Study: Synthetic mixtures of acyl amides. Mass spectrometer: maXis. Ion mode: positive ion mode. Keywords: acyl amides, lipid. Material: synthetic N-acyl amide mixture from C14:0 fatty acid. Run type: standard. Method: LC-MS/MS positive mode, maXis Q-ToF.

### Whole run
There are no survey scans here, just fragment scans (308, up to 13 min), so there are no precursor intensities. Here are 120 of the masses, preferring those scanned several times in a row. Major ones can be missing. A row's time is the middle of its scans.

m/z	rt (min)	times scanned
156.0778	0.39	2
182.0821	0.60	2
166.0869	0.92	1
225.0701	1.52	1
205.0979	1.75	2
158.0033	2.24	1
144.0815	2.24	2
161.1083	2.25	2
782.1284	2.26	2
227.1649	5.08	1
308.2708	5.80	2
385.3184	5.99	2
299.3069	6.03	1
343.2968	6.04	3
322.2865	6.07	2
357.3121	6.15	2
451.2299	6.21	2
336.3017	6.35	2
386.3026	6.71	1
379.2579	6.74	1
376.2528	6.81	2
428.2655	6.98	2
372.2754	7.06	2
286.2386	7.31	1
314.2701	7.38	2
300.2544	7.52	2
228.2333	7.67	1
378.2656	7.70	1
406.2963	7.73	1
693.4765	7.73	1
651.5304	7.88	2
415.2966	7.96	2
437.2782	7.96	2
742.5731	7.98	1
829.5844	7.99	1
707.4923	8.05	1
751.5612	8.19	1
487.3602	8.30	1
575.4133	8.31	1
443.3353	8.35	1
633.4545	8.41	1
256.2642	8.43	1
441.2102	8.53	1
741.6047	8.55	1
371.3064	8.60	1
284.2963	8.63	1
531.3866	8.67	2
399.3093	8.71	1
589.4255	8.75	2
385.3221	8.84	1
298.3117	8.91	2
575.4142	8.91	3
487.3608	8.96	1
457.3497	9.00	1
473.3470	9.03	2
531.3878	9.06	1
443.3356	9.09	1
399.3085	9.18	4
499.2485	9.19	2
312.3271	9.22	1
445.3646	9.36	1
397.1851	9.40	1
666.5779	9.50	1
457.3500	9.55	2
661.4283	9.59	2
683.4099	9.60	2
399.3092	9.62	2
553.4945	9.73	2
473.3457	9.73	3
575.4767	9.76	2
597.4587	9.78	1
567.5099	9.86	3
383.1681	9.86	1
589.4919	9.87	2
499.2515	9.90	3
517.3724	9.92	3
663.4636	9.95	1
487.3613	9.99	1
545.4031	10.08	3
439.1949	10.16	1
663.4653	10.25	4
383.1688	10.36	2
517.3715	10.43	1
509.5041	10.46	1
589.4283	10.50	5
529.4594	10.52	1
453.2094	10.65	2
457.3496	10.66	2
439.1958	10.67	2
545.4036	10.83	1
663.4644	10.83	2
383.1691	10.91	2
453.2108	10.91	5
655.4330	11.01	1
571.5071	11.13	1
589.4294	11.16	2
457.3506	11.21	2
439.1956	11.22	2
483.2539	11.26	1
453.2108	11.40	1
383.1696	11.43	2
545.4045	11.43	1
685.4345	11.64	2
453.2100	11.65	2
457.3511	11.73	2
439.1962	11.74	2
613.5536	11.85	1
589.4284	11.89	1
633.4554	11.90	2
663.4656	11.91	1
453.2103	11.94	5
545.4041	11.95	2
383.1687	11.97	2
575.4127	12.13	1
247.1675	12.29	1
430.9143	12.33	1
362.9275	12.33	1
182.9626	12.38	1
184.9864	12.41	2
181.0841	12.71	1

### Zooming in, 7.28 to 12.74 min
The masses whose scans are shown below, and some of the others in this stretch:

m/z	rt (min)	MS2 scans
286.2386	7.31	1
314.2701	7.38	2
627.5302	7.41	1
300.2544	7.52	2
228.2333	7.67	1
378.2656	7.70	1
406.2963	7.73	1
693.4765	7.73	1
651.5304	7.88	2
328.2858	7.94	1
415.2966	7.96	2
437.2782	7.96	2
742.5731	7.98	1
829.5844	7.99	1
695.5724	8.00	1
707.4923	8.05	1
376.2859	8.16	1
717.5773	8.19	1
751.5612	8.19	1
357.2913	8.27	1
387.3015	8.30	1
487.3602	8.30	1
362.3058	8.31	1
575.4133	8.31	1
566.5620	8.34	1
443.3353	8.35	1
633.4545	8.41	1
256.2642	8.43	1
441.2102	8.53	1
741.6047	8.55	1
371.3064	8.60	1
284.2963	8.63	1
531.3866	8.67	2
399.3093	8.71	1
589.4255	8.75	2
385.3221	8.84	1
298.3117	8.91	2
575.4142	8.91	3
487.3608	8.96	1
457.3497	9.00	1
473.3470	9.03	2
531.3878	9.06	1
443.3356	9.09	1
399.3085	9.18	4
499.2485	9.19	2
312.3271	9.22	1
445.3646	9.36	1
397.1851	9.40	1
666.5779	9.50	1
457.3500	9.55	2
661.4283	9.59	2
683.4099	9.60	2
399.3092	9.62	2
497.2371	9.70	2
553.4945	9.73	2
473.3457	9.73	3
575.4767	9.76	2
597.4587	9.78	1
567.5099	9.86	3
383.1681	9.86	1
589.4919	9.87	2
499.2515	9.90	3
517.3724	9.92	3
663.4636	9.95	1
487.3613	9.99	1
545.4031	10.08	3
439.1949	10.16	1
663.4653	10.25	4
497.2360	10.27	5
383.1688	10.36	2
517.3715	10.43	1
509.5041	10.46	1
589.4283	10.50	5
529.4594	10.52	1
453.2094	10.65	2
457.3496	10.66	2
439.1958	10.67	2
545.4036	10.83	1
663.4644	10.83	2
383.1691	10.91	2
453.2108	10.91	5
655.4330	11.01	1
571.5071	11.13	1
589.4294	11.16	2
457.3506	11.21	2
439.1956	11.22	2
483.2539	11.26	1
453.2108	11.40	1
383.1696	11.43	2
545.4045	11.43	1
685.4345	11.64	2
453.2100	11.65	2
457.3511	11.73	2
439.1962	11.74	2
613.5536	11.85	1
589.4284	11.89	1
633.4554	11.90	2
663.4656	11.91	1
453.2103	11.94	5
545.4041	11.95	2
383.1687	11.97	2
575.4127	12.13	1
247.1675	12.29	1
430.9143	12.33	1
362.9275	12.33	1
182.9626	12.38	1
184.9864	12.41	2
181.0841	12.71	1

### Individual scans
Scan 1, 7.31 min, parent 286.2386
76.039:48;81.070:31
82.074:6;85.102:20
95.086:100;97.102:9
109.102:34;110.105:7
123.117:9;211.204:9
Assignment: Neutral formula C16H31NO3 ([M+H]+); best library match Gly-C14:0, SMILES CCCCCCCCCCCCCC(=O)NCC(=O)O. The spectrum does not place double bonds or branches. Class: Carboxylic acids and derivatives.
Assigned peaks:
- 76.039 C2H6NO2+
- 81.070 C6H9+
- 85.102 C6H13+
- 95.086 C7H11+ (loss of C9H21NO3)
- 97.102 C7H13+ (loss of C9H19NO3)
- 109.102 C8H13+ (loss of C8H19NO3)
- 123.117 C9H15+ (loss of C7H17NO3)

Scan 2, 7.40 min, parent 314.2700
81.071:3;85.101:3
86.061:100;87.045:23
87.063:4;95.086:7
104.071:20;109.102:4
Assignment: Ion formula C18H36NO3+; adduct and structure open. Likely class: Fatty Acyls.
Assigned peaks:
- 86.061 C4H8NO+
- 87.045 C4H7O2+
- 95.086 C7H11+
- 104.071 C4H10NO2+

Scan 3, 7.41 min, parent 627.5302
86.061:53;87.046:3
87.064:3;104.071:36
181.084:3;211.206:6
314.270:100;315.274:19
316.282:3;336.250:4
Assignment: The ion at 314.270 would be the monomer if this is a proton-bound dimer. By mass alone: 104.071 C4H10NO2+, 86.061 C4H8NO+. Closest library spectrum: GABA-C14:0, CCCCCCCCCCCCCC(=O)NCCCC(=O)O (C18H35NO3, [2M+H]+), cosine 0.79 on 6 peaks; too weak to name it.

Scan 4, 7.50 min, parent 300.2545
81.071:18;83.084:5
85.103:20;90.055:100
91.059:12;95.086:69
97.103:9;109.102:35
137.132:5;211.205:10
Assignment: Neutral formula C17H33NO3 ([M+H]+); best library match Ala-C14:0, SMILES CCCCCCCCCCCCCC(=O)NC(C)C(=O)O. The spectrum does not place double bonds or branches.
Assigned peaks:
- 81.071 C6H9+
- 85.103 C6H13+
- 90.055 C3H8NO2+
- 95.086 C7H11+
- 97.103 C7H13+
- 109.102 C8H13+ (loss of C9H21NO3)
- 137.132 C10H17+ (loss of C7H17NO3)

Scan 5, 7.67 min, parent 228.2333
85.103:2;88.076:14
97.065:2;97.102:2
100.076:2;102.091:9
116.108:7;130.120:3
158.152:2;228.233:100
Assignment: Likely formula C14H29NO ([M+H]+, ion C14H30NO+). Likely class: Fatty Acyls.
Assigned peaks:
- 88.076 C4H10NO+ (loss of C10H20)
- 97.065 C6H9O+
- 97.102 C7H13+ (loss of C7H17NO)
- 100.076 C5H10NO+ (loss of C9H20)
- 102.091 C5H12NO+ (loss of C9H18)
- 116.108 C6H14NO+ (loss of C8H16)
- 228.233 C14H30NO+ precursor

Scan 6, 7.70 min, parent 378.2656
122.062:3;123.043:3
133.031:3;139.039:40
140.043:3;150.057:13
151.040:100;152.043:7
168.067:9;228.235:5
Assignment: Ion formula C22H36NO4+; adduct and structure open.
Assigned peaks:
- 139.039 C7H7O3+
- 151.040 C8H7O3+
- 168.067 C8H10NO3+

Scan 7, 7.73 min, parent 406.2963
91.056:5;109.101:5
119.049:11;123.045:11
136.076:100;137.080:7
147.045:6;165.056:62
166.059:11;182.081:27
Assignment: Tyr-C15:0, C24H39NO4, [M+H]+, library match (level 2). SMILES CCCCCCCCCCCCCCC(=O)NC(Cc1ccc(O)cc1)C(=O)O Chain, branch and double-bond positions are not determined. Compound class: Organic acids and derivatives > Carboxylic acids and derivatives.
Assigned peaks:
- 91.056 C7H7+
- 109.101 C8H13+
- 136.076 C8H10NO+
- 147.045 C9H7O2+
- 165.056 C9H9O3+
- 182.081 C9H12NO3+

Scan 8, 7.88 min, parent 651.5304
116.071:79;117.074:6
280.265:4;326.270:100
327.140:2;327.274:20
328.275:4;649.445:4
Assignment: Ion formula probably C38H71N2O6+. This scan alone may not settle the call.
Assigned peaks:
- 116.071 C5H10NO2+
- 280.265 C18H34NO+
- 326.270 C19H36NO3+

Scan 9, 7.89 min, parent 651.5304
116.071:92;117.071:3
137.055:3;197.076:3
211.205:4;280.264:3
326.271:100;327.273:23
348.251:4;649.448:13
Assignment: Ion formula probably C38H71N2O6+. This scan alone may not settle the call.
Assigned peaks:
- 116.071 C5H10NO2+
- 326.271 C19H36NO3+

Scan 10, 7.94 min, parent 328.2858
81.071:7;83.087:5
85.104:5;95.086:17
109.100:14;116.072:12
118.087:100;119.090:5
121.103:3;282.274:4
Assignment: Likely formula C19H37NO3 ([M+H]+, ion C19H38NO3+). Likely class: Carboxylic acids and derivatives.
Assigned peaks:
- 81.071 C6H9+
- 83.087 C6H11+
- 95.086 C7H11+
- 116.072 C5H10NO2+
- 118.087 C5H12NO2+

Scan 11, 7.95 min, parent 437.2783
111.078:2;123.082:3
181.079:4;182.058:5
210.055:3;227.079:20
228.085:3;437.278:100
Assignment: Tentatively Trp-C14:0, CCCCCCCCCCCCCC(=O)NC(Cc1c[nH]c2ccccc12)C(=O)O or a related isomer (C25H38N2O3, [M+Na]+). Likely class: Carboxylic acids and derivatives.
Assigned peaks:
- 111.078 C5H12NaO+
- 182.058 C10H9NNaO+
- 210.055 C13H8NO2+
- 227.079 C11H12N2NaO2+
- 437.278 C25H38N2NaO3+ precursor

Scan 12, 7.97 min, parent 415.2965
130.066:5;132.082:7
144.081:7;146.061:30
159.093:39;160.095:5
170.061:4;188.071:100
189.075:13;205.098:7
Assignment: Comes out with scan 11, and together they fit one molecule, C25H38N2O3, as [M+Na]+ there and [M+H]+ here. [M+H]+, C25H38N2O3, CCCCCCCCCCCCCC(=O)NC(Cc1c[nH]c2ccccc12)C(=O)O, Trp-C14:0 [level 2] Chain isomers are possible.
Assigned peaks:
- 130.066 C9H8N+
- 132.082 C9H10N+
- 144.081 C10H10N+
- 146.061 C9H8NO+
- 159.093 C10H11N2+
- 170.061 C11H8NO+
- 188.071 C11H10NO2+
- 205.098 C11H13N2O2+

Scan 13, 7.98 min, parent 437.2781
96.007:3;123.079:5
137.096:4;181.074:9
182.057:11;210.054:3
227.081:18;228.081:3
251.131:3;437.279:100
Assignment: Appears at about the same time as scan 12, and together they fit one molecule, C25H38N2O3, as [M+H]+ there and [M+Na]+ here. Trp-C14:0, CCCCCCCCCCCCCC(=O)NC(Cc1c[nH]c2ccccc12)C(=O)O or a close isomer (C25H38N2O3, [M+Na]+). Likely class: Carboxylic acids and derivatives.
Assigned peaks:
- 96.007 C2H3NNaO2+
- 123.079 C6H12NaO+
- 181.074 C10H10N2Na+
- 210.054 C11H9NNaO2+
- 227.081 C11H12N2NaO2+
- 437.279 C25H38N2NaO3+ precursor
Ranked candidates for C25H38N2O3 [M+Na]+:
- 49% Trp-C14:0, CCCCCCCCCCCCCC(=O)NC(Cc1c[nH]c2ccccc12)C(=O)O
- 51% none of these

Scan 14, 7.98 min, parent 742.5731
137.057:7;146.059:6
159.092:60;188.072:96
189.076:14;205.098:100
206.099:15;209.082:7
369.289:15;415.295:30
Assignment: By mass alone: 159.092 C10H11N2+. Often a marker: 159.092 (tryptophan immonium); isomers are possible.

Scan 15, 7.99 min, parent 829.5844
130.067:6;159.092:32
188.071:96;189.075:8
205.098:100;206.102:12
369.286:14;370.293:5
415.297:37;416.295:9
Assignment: Elutes with scan 12, and together they fit one molecule, C25H38N2O3, as [M+H]+ there and [2M+H]+ here. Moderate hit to Trp-C14:0, CCCCCCCCCCCCCC(=O)NC(Cc1c[nH]c2ccccc12)C(=O)O; C25H38N2O3 as [2M+H]+. The formula is firmer than the structure. The spectrum does not place double bonds or branches.
Assigned peaks:
- 159.092 C10H11N2+
- 188.071 C11H10NO2+
- 205.098 C11H13N2O2+
- 415.297 C25H39N2O3+

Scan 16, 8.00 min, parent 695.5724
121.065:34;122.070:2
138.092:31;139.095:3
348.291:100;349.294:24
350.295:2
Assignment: The ion at 348.291 would be the monomer if this is a proton-bound dimer. By mass alone: 138.092 C8H12NO+, 121.065 C8H9O+.

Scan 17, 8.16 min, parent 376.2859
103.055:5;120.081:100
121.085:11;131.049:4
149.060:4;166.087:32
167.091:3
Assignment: [M+H]+ of N-Tetradecanoylphenylalanine (C23H37NO3); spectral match. CCCCCCCCCCCCCC(=O)NC(Cc1ccccc1)C(=O)O Branching and double-bond position are not determined by this spectrum.
Assigned peaks:
- 103.055 C8H7+
- 120.081 C8H10N+
- 131.049 C9H7O+
- 149.060 C9H9O2+
- 166.087 C9H12NO2+

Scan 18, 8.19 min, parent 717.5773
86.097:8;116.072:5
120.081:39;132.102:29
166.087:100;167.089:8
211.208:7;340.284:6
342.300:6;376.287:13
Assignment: By mass alone: 132.102 C6H14NO2+, 120.081 C8H10N+, 86.097 C5H12N+. Often a marker: 120.081 (phenylalanine immonium); isomers are possible.

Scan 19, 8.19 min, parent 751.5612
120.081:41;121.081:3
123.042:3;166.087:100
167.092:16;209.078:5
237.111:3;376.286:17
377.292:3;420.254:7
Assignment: By mass alone: 166.087 C9H12NO2+, 120.081 C8H10N+. Often a marker: 120.081 (phenylalanine immonium); isomers are possible.

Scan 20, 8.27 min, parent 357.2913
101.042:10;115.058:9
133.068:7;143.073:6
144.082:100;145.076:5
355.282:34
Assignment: Tentatively tryptamine-C13:0, CCCCCCCCCCCCC(=O)NCCc1c[nH]c2ccccc12 or a related isomer (C23H36N2O, [M+H]+). Likely class: Indoles and derivatives.
Assigned peaks:
- 144.082 C10H10N+
- 145.076 C9H9N2+

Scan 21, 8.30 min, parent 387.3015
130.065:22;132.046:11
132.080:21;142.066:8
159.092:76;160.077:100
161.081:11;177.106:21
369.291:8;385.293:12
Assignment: Likely formula C24H38N2O2 ([M+H]+, ion C24H39N2O2+). This scan alone may not settle the call.
Assigned peaks:
- 130.065 C9H8N+
- 142.066 C10H8N+
- 159.092 C10H11N2+
- 160.077 C10H10NO+
- 369.291 C24H37N2O+ (loss of H2O)

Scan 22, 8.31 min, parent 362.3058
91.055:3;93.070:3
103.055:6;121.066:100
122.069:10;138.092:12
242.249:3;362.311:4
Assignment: Ion formula C23H40NO2+; adduct and structure open.
Assigned peaks:
- 103.055 C8H7+
- 121.066 C8H9O+
- 138.092 C8H12NO+
- 362.311 C23H40NO2+ precursor

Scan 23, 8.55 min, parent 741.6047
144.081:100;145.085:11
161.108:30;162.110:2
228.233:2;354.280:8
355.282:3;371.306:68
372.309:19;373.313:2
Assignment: Ion formula C48H77N4O2+; adduct and structure open. Likely class: Indoles and derivatives.
Assigned peaks:
- 144.081 C10H10N+
- 161.108 C10H13N2+
- 354.280 C24H36NO+

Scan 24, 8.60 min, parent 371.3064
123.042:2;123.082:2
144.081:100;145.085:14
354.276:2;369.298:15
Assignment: Likely formula C24H38N2O ([M+H]+, ion C24H39N2O+). Likely class: Indoles and derivatives.
Assigned peaks:
- 144.081 C10H10N+

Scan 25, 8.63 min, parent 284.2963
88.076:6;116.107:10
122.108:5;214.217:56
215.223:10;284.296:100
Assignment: Likely formula C18H37NO ([M+H]+, ion C18H38NO+). Likely class: Fatty Acyls.
Assigned peaks:
- 88.076 C4H10NO+ (loss of C14H28)
- 116.107 C6H14NO+ (loss of C12H24)
- 214.217 C13H28NO+ (loss of C5H10)
- 284.296 C18H38NO+ precursor
Ranked candidates for C18H37NO [M+H]+:
- 14% amylamine-C13:0, CCCCCCCCCCCCC(=O)NCCCCC
- 10% CCCCCCCCCCCCC(=O)NCC(C)CC (in silico)
- 76% none of these

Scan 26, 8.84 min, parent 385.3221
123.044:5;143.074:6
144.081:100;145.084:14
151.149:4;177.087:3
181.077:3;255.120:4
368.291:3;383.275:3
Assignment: Likely formula C25H40N2O ([M+H]+, ion C25H41N2O+). Likely class: Indoles and derivatives.
Assigned peaks:
- 144.081 C10H10N+

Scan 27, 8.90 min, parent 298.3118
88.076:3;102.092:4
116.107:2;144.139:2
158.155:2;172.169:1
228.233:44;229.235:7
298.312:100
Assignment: Likely formula C19H39NO ([M+H]+, ion C19H40NO+). Likely class: Fatty Acyls.
Assigned peaks:
- 88.076 C4H10NO+
- 102.092 C5H12NO+ (loss of C14H28)
- 144.139 C8H18NO+ (loss of C11H22)
- 158.155 C9H20NO+ (loss of C10H20)
- 228.233 C14H30NO+ (loss of C5H10)
- 298.312 C19H40NO+ precursor
Ranked candidates for C19H39NO [M+H]+:
- 18% amylamine-C14:0, CCCCCCCCCCCCCC(=O)NCCCCC
- 10% CCCCCCCCCCCCCC(=O)NCC(C)CC (in silico)
- 4% 3-methylbutan-1-amine tetradecanoyl chloride, CCCCCCCCCCCCCC(=O)NCCC(C)C
- 68% none of these

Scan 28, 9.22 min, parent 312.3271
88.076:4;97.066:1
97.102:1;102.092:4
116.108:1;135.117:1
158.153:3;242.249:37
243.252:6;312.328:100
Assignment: Tentatively amylamine-C15:0, CCCCCCCCCCCCCCC(=O)NCCCCC or a related isomer (C20H41NO, [M+H]+). Likely class: Fatty Acyls.
Assigned peaks:
- 88.076 C4H10NO+
- 102.092 C5H12NO+
- 242.249 C15H32NO+ (loss of C5H10)
- 312.328 C20H42NO+ precursor

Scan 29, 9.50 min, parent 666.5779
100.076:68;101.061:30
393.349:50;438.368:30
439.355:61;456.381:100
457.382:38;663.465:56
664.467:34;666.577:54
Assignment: By mass alone: 100.076 C5H10NO+.

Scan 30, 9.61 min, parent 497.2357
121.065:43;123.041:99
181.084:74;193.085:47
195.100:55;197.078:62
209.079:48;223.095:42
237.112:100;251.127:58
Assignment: Ion formula probably C23H38NaO10+.

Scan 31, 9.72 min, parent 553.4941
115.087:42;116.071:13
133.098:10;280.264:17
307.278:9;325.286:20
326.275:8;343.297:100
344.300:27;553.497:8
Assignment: By mass alone: 133.098 C5H13N2O2+, 116.071 C5H10NO2+, 115.087 C5H11N2O+. Ranked ion formulas (unconfirmed): C33H65N2O4+ 0.15.

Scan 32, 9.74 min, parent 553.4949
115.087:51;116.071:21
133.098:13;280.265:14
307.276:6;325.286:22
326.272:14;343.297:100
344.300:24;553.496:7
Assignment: Likely formula C33H64N2O4 ([M+H]+, ion C33H65N2O4+). Likely class: Carboxylic acids and derivatives. This scan alone may not settle the call.
Assigned peaks:
- 115.087 C5H11N2O+
- 116.071 C5H10NO2+
- 133.098 C5H13N2O2+
- 280.265 C18H34NO+
- 307.276 C19H35N2O+
- 325.286 C19H37N2O2+
- 343.297 C19H39N2O3+
- 553.496 C33H65N2O4+ precursor

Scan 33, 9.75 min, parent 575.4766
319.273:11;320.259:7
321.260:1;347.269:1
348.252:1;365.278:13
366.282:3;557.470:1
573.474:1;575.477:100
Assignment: Appears at about the same time as scan 32, and together they fit one molecule, C33H64N2O4, as [M+H]+ there and [M+Na]+ here. That would make the ion C33H64N2NaO4+.
Assigned peaks:
- 319.273 C18H36N2NaO+
- 320.259 C20H34NO2+
- 347.269 C19H36N2NaO2+
- 348.252 C19H35NNaO3+
- 365.278 C19H38N2NaO3+
- 557.470 C33H62N2NaO3+ (loss of H2O)

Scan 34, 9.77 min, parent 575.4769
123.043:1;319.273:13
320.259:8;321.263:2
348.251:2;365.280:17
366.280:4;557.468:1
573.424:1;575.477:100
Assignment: Elutes with scan 32, and the two masses fit one molecule, C33H64N2O4, as [M+H]+ there and [M+Na]+ here. That would make the ion C33H64N2NaO4+.
Assigned peaks:
- 319.273 C18H36N2NaO+
- 320.259 C18H35NNaO2+
- 365.280 C19H38N2NaO3+
- 557.468 C33H62N2NaO3+ (loss of H2O)
- 575.477 C33H64N2NaO4+ precursor

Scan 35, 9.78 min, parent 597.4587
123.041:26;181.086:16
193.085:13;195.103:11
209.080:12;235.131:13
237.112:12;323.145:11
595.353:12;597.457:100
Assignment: Appears at about the same time as scan 32, and together they fit one molecule, C33H64N2O4, as [M+H]+ there and [M+2Na-H]+ here. Going by this scan only: No confident match or formula.

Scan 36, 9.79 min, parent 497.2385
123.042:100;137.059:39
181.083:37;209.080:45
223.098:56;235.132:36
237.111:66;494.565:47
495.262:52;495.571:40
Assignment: Unassigned.

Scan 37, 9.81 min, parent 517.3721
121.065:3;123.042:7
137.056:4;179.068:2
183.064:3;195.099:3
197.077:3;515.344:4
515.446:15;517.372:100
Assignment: By mass alone: 121.065 C8H9O+.

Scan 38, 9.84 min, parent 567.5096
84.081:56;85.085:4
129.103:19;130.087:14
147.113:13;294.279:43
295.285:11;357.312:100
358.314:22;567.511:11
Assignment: [M+H]+ of C34H66N2O4; probably 2,6-bis(tetradecanoylamino)hexanoic acid, CCCCCCCCCCCCCC(=O)NCCCCC(NC(=O)CCCCCCCCCCCCC)C(=O)O or a near isomer.
Assigned peaks:
- 84.081 C5H10N+
- 129.103 C6H13N2O+
- 130.087 C6H12NO2+
- 147.113 C6H15N2O2+
- 357.312 C20H41N2O3+
- 567.511 C34H67N2O4+ precursor

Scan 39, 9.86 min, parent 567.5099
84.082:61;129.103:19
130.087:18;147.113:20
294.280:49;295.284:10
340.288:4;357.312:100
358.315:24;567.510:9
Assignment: [M+H]+ of C34H66N2O4; probably 2,6-bis(tetradecanoylamino)hexanoic acid, CCCCCCCCCCCCCC(=O)NCCCCC(NC(=O)CCCCCCCCCCCCC)C(=O)O or a near isomer.
Assigned peaks:
- 84.082 C5H10N+
- 129.103 C6H13N2O+
- 130.087 C6H12NO2+
- 147.113 C6H15N2O2+
- 294.280 C19H36NO+
- 357.312 C20H41N2O3+
- 567.510 C34H67N2O4+ precursor

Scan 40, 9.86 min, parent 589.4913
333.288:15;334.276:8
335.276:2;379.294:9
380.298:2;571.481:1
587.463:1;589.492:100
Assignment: Comes out with scan 38, and together they fit one molecule, C34H66N2O4, as [M+H]+ there and [M+Na]+ here. Tentatively 2,6-bis(tetradecanoylamino)hexanoic acid, CCCCCCCCCCCCCC(=O)NCCCCC(NC(=O)CCCCCCCCCCCCC)C(=O)O or a related isomer (C34H66N2O4, [M+Na]+). This ion alone may not settle the call.
Assigned peaks:
- 333.288 C19H38N2NaO+
- 334.276 C21H36NO2+
- 379.294 C20H40N2NaO3+
- 589.492 C34H66N2NaO4+ precursor

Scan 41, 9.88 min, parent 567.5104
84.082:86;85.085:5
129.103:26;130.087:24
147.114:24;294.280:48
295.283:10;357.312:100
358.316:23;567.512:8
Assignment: [M+H]+ of C34H66N2O4; probably 2,6-bis(tetradecanoylamino)hexanoic acid, CCCCCCCCCCCCCC(=O)NCCCCC(NC(=O)CCCCCCCCCCCCC)C(=O)O or a near isomer.
Assigned peaks:
- 84.082 C5H10N+
- 129.103 C6H13N2O+
- 130.087 C6H12NO2+
- 147.114 C6H15N2O2+
- 294.280 C19H36NO+
- 357.312 C20H41N2O3+
- 567.512 C34H67N2O4+ precursor

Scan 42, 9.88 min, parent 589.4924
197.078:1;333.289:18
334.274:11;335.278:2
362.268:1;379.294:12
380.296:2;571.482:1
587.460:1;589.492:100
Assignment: Comes out with scan 38, and the two masses fit one molecule, C34H66N2O4, as [M+H]+ there and [M+Na]+ here. Tentatively 2,6-bis(tetradecanoylamino)hexanoic acid, CCCCCCCCCCCCCC(=O)NCCCCC(NC(=O)CCCCCCCCCCCCC)C(=O)O or a related isomer (C34H66N2O4, [M+Na]+). This ion alone may not settle the call.
Assigned peaks:
- 333.289 C19H38N2NaO+
- 334.274 C19H37NNaO2+
- 362.268 C20H37NNaO3+
- 379.294 C20H40N2NaO3+
- 589.492 C34H66N2NaO4+ precursor

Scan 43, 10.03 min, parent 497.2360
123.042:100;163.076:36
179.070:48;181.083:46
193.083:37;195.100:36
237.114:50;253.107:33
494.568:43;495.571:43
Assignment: Ion formula probably C23H38NaO10+.
Assigned peaks:
- 163.076 C10H11O2+
- 179.070 C8H12NaO3+
- 195.100 C9H16NaO3+
- 237.114 C13H17O4+

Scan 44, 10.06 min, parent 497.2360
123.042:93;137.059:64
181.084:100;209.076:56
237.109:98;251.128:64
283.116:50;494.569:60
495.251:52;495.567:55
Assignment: Not annotated.

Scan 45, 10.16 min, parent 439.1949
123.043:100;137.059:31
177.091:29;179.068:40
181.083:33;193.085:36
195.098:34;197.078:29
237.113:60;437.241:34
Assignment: Unknown.

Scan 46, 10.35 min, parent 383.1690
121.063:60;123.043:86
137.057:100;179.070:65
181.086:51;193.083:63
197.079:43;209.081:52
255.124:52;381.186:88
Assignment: Ion formula probably C17H28NaO8+. This scan alone may not settle the call.

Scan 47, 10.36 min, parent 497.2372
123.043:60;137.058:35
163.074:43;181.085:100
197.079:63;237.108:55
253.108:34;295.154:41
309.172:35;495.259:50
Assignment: Ion formula probably C23H38NaO10+. This scan alone may not settle the call.
Assigned peaks:
- 137.058 C6H10NaO2+
- 163.074 C8H12NaO2+
- 181.085 C8H14NaO3+
- 197.079 C8H14NaO4+
- 253.108 C13H17O5+
- 295.154 C16H23O5+

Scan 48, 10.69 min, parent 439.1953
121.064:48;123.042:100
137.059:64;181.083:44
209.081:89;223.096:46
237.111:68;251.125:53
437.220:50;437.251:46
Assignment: Unknown.

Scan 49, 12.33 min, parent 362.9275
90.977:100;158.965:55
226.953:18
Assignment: Likely salt cluster ion.

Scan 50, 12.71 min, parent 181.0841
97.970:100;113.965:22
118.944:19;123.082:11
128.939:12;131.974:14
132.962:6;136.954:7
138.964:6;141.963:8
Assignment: Likely inorganic or metal-containing ion.

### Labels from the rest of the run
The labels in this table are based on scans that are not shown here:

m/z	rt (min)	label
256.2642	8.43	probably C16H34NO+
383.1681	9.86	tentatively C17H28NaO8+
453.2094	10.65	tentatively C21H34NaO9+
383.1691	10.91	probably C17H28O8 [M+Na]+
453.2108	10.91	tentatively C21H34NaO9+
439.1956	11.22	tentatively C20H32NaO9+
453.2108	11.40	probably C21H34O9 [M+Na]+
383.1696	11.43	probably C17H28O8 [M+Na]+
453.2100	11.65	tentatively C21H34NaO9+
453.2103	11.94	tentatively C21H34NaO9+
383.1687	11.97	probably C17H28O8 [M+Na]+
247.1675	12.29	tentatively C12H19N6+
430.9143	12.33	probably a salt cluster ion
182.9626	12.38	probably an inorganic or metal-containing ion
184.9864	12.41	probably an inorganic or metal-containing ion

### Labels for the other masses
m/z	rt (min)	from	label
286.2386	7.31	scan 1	putatively Gly-C14:0 or an isomer, C16H31NO3 [M+H]+
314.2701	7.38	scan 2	C18H36NO3+
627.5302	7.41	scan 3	unknown
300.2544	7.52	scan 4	putatively Ala-C14:0 or an isomer, C17H33NO3 [M+H]+
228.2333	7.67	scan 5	probably C14H29NO [M+H]+
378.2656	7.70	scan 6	C22H36NO4+
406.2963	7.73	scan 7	putatively Tyr-C15:0 or an isomer, C24H39NO4 [M+H]+
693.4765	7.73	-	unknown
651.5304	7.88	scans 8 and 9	tentatively C38H71N2O6+
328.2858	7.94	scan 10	probably C19H37NO3 [M+H]+
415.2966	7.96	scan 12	putatively Trp-C14:0 or an isomer, C25H38N2O3 [M+H]+
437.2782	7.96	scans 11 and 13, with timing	probably [M+Na]+ of the molecule that gives 415.2966 (putatively Trp-C14:0 or an isomer)
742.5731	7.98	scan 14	unknown
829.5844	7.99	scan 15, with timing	probably [2M+H]+ of the molecule that gives 415.2966 (putatively Trp-C14:0 or an isomer)
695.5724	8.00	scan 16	unknown
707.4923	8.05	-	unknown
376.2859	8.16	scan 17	putatively N-Tetradecanoylphenylalanine or an isomer, C23H37NO3 [M+H]+
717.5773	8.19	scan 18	unknown
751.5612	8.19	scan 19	unknown
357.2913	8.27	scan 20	tentatively tryptamine-C13:0 or an isomer, C23H36N2O [M+H]+
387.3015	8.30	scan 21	probably C24H38N2O2 [M+H]+
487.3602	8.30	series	likely a PEG-type polymer or detergent, in a series with steps of C2H4O
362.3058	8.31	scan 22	C23H40NO2+
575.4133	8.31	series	likely a PEG-type polymer or detergent, in a series with steps of C2H4O
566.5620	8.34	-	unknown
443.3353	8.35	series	likely a PEG-type polymer or detergent, in a series with steps of C2H4O
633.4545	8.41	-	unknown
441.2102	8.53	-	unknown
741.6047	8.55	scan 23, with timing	probably [2M+H]+ of the molecule that gives 371.3064 (C24H38N2O)
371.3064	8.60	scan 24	probably C24H38N2O [M+H]+
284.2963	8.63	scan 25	probably C18H37NO [M+H]+
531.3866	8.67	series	likely a PEG-type polymer or detergent, in a series with steps of C2H4O
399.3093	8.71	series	likely a PEG-type polymer or detergent, in a series with steps of C2H4O
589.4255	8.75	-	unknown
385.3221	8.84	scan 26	probably C25H40N2O [M+H]+
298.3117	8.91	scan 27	probably C19H39NO [M+H]+
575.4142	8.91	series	likely a PEG-type polymer or detergent, in a series with steps of C2H4O
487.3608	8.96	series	likely a PEG-type polymer or detergent, in a series with steps of C2H4O
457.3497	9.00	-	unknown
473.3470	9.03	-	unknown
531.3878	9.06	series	likely a PEG-type polymer or detergent, in a series with steps of C2H4O
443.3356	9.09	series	likely a PEG-type polymer or detergent, in a series with steps of C2H4O
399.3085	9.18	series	likely a PEG-type polymer or detergent, in a series with steps of C2H4O
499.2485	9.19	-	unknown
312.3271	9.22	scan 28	tentatively amylamine-C15:0 or an isomer, C20H41NO [M+H]+
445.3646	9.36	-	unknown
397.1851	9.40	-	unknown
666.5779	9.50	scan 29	unknown
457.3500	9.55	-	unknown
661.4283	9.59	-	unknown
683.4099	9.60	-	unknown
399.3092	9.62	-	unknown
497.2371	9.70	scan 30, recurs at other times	tentatively C23H38NaO10+ (perhaps background, or a peak's tail)
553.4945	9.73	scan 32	probably C33H64N2O4 [M+H]+
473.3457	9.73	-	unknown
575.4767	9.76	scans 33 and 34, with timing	probably [M+Na]+ of the molecule that gives 553.4945 (C33H64N2O4)
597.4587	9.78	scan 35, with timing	probably [M+2Na-H]+ of the molecule that gives 553.4945 (C33H64N2O4)
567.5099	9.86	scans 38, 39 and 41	likely 2,6-bis(tetradecanoylamino)hexanoic acid or an isomer, C34H66N2O4 [M+H]+
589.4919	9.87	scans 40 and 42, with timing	probably [M+Na]+ of the molecule that gives 567.5099 (likely 2,6-bis(tetradecanoylamino)hexanoic acid or an isomer)
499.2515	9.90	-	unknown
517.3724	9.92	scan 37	unknown
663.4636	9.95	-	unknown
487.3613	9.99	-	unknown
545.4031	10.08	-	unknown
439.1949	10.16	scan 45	unknown
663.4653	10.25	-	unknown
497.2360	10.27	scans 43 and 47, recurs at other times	tentatively C23H38NaO10+ (perhaps background, or a peak's tail)
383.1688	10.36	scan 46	tentatively C17H28NaO8+
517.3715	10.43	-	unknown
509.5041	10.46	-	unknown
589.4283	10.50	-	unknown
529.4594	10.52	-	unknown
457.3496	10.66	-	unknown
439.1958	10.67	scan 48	unknown
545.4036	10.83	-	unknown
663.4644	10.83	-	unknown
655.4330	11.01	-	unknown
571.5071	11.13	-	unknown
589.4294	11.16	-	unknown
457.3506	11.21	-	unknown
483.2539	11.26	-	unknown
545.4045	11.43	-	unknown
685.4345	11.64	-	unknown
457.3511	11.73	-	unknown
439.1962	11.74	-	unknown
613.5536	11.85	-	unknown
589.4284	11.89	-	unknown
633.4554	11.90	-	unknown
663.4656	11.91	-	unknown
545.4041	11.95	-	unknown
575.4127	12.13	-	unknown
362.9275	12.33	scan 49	probably a salt cluster ion
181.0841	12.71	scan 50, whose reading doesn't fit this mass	unknown

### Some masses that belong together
- At 7.96 min, 3 masses probably come from one molecule, putatively Trp-C14:0 or an isomer (C25H38N2O3): 415.2966 [M+H]+, 437.2782 [M+Na]+ and 829.5844 [2M+H]+.
- At 8.60 min, 2 masses probably come from one molecule, C24H38N2O: 371.3064 [M+H]+ and 741.6047 [2M+H]+.
- At 9.73 min, 3 masses probably come from one molecule, C33H64N2O4: 553.4945 [M+H]+, 575.4767 [M+Na]+ and 597.4587 [M+2Na-H]+.
- At 9.86 min, 2 masses probably come from one molecule, likely 2,6-bis(tetradecanoylamino)hexanoic acid or an isomer (C34H66N2O4): 567.5099 [M+H]+ and 589.4919 [M+Na]+.